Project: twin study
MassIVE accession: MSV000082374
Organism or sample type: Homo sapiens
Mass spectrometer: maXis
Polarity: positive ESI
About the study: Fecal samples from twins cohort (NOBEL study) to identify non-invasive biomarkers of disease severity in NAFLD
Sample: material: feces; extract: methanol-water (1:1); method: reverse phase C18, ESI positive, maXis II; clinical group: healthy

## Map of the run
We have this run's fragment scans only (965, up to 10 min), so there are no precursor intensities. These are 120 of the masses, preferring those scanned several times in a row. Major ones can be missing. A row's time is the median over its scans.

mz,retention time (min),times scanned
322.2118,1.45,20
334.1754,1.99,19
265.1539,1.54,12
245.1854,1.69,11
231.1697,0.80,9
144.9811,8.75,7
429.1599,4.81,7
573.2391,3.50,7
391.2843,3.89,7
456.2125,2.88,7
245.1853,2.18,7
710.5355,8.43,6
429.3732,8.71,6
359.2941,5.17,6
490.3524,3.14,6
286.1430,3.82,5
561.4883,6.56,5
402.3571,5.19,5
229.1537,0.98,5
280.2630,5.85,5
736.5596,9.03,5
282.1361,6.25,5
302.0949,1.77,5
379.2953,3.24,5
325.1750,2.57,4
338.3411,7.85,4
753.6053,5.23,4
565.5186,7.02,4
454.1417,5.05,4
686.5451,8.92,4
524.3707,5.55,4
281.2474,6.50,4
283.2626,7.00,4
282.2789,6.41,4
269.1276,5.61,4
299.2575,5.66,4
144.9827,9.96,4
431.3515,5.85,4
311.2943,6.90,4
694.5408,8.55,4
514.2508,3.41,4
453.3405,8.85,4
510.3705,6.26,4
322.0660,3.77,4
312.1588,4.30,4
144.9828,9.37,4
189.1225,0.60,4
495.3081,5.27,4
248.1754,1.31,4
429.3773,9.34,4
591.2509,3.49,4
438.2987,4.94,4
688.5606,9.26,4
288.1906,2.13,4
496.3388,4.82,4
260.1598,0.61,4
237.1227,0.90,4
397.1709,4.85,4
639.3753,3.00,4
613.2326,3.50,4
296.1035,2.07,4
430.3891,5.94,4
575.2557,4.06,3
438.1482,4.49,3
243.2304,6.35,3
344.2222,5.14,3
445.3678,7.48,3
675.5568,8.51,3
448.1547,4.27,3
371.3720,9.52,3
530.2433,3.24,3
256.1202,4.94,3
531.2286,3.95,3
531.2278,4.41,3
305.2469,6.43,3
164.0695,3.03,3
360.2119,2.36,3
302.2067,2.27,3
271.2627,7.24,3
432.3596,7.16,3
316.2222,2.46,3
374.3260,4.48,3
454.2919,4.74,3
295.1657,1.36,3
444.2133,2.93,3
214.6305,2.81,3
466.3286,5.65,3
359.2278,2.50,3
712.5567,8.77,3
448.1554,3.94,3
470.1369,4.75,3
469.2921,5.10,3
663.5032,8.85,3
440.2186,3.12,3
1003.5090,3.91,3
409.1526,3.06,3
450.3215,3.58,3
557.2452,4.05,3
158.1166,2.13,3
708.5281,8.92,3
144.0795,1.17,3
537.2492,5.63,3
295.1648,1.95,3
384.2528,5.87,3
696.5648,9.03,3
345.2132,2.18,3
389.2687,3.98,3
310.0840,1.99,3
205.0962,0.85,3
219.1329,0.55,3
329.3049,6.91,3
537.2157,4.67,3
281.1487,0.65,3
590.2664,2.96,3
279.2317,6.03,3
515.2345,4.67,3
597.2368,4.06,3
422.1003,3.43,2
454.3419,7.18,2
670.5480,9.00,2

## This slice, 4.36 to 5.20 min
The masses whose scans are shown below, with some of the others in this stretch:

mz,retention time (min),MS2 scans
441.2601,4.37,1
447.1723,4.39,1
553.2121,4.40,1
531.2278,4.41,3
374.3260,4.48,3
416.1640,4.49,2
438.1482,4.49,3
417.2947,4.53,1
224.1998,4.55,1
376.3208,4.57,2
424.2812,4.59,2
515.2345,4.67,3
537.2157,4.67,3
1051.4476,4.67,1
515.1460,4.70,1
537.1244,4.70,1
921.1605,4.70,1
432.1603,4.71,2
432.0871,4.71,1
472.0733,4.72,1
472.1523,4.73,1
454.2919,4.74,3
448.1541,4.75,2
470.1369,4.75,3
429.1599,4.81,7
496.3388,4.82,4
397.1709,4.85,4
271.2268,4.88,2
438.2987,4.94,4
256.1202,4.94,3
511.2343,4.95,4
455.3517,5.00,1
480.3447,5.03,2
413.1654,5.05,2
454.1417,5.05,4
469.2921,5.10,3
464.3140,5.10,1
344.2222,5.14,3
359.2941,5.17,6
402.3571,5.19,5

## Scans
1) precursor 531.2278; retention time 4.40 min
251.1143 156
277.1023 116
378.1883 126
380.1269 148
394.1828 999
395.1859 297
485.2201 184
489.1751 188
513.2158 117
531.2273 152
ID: Neutral losses: H2O to 513.2158, CH2O2 to 485.2201.

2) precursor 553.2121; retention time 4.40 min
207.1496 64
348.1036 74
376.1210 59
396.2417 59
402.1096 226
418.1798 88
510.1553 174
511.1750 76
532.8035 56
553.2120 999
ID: Unassigned.

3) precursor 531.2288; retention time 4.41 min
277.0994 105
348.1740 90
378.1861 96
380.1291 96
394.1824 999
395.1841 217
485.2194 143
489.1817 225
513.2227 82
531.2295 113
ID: Neutral losses: C3H6 to 489.1817, CH2O2 to 485.2194.

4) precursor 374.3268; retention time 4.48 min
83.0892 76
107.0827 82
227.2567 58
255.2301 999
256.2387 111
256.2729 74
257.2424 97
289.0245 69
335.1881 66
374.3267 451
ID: Best ion formula, uncertain: C21H44NO4+. This scan alone may not settle the call. Confidence 0.88.
Peak assignments:
  374.3267: C21H44NO4+ (precursor)
  255.2301: C16H31O2+ (C5H13NO2 lost)

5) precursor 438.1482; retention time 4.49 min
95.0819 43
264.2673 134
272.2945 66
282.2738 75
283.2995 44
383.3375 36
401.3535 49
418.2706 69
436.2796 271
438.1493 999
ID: No confident match or formula.

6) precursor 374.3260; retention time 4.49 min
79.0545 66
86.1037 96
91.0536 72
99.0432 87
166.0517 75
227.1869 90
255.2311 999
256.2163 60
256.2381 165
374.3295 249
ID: Best ion formula, uncertain: C21H44NO4+. Confidence 0.63.
Peak assignments:
  255.2311: C16H31O2+ (C5H13NO2 lost)
  99.0432: C5H7O2+
  91.0536: C7H7+
  79.0545: C6H7+

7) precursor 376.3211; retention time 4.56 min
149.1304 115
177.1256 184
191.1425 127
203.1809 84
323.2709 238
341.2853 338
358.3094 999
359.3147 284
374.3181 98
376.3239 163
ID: [M+H]+ of C24H41NO2; a weak lead is CC(CCC(N)=O)C1CCC2C3CCC4CC(O)CCC4(C)C3CCC12C or something close to it. Confidence 0.51. Class: Steroids and steroid derivatives.
Peak assignments:
  358.3094: C24H40NO+ (H2O lost)
  323.2709: C24H35+ (2 H2O + NH3 lost)
  191.1425: C13H19O+ (C11H23NO lost)
  177.1256: C12H17O+ (C12H25NO lost)
  149.1304: C11H17+
Chance of each structure for C24H41NO2 [M+H]+:
  CC(CCC(N)=O)C1CCC2C3CCC4CC(O)CCC4(C)C3CCC12C 36%
  CC(CCC(N)=O)C1CCC2C3C(O)CC4CCCCC4(C)C3CCC12C 17%
  none of these 47%

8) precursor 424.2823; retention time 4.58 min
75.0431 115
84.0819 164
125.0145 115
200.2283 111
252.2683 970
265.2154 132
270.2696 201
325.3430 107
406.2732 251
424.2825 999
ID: By mass alone: 75.0431 C3H7O2+.

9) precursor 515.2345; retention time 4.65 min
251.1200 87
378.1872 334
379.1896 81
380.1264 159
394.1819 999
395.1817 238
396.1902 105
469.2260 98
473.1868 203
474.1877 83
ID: Best ion formula, uncertain: C31H32FN2O4+. Confidence 0.56.
Peak assignments:
  469.2260: C30H30FN2O2+ (CH2O2 lost)
  394.1819: C27H23FN2+•
  251.1200: C18H16F+

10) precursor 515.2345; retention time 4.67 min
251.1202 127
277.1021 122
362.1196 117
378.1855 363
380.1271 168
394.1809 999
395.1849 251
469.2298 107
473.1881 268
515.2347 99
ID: Best ion formula, uncertain: C31H32FN2O4+. Confidence 0.56.
Peak assignments:
  515.2347: C31H32FN2O4+ (precursor)
  378.1855: C24H25FNO2+ (C7H7NO2 lost)
  251.1202: C18H16F+

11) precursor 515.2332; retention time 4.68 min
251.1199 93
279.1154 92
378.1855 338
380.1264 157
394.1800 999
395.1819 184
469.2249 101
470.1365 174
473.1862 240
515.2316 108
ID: Best ion formula, uncertain: C31H32FN2O4+. Confidence 0.56.
Peak assignments:
  515.2316: C31H32FN2O4+ (precursor)
  473.1862: C28H26FN2O4+ (C3H6 lost)
  469.2249: C30H30FN2O2+ (CH2O2 lost)
  394.1800: C24H25FNO3+ (C7H7NO lost)
  378.1855: C24H25FNO2+ (C7H7NO2 lost)
  251.1199: C18H16F+

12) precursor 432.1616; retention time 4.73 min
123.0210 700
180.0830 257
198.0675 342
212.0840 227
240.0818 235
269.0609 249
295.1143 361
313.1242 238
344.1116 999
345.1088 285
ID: Not annotated.

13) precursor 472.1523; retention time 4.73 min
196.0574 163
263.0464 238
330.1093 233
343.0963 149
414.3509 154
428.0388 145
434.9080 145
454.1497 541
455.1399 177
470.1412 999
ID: No annotation.

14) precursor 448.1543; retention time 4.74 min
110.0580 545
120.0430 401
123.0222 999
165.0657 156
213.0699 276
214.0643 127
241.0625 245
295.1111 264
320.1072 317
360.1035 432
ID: Best ion formula, uncertain: C26H23FNO5+. Confidence 0.72.
Peak assignments:
  320.1072: C20H15FNO2+ (C6H8O3 lost)
  213.0699: C14H10FO+
  120.0430: C7H6NO+

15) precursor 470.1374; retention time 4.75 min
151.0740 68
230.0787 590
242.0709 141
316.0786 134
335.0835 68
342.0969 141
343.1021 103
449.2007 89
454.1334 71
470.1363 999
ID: Best ion formula, uncertain: C26H22FNNaO5+. Another ion of the same compound would help confirm this.

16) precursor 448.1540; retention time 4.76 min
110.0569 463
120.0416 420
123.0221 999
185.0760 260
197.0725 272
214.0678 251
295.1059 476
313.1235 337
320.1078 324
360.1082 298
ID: Best ion formula, uncertain: C26H23FNO5+. This scan alone may not settle the call.

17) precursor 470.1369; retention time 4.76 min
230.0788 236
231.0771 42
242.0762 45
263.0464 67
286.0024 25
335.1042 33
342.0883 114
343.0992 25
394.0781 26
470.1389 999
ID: Formula candidates: C23H24N3O6S+, score 0.17.

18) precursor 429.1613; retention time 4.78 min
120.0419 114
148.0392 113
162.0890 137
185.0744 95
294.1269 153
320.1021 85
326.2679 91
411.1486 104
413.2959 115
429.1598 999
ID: Neutral losses: H2O to 411.1486.

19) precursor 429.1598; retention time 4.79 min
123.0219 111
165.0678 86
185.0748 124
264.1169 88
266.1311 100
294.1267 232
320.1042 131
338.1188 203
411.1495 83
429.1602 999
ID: Formula candidates: C23H23F2N2O4+, score 0.11.

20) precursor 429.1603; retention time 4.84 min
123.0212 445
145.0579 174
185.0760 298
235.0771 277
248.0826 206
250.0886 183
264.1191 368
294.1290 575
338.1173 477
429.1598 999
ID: Unknown.

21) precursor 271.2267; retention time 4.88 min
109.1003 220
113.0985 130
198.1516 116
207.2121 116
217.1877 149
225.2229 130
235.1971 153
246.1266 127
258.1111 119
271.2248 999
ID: Best ion formula, uncertain: C16H31O3+.

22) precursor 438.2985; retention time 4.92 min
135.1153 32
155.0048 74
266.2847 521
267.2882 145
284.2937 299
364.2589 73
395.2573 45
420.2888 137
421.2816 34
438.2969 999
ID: The ion is C21H45NO6P+. This scan alone may not settle the call.

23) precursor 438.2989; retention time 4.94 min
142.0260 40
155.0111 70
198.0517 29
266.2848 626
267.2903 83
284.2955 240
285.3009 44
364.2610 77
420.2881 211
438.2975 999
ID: The ion is C21H45NO6P+. This scan alone may not settle the call.

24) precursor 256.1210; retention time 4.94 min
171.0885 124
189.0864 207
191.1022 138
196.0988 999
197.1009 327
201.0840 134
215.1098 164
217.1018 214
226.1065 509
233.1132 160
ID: Neutral losses: C2H4O2 to 196.0988.

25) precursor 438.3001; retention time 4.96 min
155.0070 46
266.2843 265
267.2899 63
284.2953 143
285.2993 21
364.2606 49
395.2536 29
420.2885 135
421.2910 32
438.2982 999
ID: Neutral losses: H2O to 420.2885.

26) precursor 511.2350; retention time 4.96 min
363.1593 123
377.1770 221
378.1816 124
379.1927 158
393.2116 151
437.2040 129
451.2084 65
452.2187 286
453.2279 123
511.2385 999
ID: Neutral losses: C5H8O4 to 379.1927.

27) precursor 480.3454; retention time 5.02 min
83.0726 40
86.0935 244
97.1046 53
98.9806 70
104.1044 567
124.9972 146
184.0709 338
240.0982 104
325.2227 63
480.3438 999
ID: The ion is C24H51NO6P+.

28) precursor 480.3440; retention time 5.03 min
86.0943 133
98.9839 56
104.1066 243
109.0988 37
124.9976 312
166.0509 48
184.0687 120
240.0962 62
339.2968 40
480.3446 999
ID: The ion is C24H51NO6P+. This scan alone may not settle the call.

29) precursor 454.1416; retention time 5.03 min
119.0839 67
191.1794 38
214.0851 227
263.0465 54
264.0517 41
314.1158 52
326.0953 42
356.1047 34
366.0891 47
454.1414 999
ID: Formula candidates: C23H24N3O5S+, score 0.21. By mass alone: 119.0839 C9H11+.

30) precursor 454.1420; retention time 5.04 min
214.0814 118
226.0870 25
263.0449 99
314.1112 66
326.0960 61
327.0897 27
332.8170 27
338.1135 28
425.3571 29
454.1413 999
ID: Formula candidates: C23H24N3O5S+, score 0.17.

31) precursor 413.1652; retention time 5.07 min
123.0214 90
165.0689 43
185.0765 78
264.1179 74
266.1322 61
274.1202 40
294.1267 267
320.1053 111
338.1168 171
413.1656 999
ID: No annotation.

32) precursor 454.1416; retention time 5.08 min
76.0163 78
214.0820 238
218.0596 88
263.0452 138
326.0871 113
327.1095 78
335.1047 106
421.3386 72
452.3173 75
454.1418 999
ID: Formula candidates: C23H24N3O5S+, score 0.12.

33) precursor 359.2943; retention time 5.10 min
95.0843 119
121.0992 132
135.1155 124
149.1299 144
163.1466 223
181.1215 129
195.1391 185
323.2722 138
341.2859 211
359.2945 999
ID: Neutral losses: 2 H2O to 323.2722. By mass alone: 163.1466 C12H19+, 135.1155 C10H15+, 95.0843 C7H11+.

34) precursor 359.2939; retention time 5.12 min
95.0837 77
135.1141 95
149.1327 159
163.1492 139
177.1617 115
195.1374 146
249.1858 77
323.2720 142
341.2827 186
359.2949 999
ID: Neutral losses: H2O to 341.2827, 2 H2O to 323.2720.

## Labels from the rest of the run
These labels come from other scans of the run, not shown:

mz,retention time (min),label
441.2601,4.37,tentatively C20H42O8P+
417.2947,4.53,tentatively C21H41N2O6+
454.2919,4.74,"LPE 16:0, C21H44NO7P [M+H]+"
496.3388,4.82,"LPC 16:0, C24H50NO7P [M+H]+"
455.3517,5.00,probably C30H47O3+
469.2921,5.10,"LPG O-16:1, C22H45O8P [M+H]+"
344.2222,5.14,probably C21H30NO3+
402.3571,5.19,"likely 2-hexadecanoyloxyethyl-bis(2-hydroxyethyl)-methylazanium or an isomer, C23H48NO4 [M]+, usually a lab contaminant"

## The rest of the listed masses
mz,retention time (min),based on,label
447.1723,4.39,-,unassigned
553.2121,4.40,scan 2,unassigned
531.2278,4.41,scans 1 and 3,unassigned
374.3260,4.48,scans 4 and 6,tentatively C21H44NO4+
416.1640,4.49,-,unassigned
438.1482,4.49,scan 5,unassigned
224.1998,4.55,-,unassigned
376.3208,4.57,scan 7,"tentatively CC(CCC(N)=O)C1CCC2C3CCC4CC(O)CCC4(C)C3CCC12C or an isomer, C24H41NO2 [M+H]+"
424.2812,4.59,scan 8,unassigned
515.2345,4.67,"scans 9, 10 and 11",tentatively C31H32FN2O4+
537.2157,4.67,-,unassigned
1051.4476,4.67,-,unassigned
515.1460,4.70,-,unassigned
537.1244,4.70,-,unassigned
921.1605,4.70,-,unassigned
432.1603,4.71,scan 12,unassigned
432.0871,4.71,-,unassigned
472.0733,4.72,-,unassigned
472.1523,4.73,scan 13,unassigned
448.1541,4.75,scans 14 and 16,tentatively C26H23FNO5+
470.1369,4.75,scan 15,tentatively C26H22FNNaO5+
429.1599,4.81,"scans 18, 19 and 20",unassigned
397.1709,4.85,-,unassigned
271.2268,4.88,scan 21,tentatively C16H31O3+
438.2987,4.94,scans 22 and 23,probably C21H45NO6P+
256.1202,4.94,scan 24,unassigned
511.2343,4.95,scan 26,unassigned
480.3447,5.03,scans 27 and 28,probably C24H51NO6P+
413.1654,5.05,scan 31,unassigned
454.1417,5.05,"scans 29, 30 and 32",unassigned
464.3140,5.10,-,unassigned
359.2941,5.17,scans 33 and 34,unassigned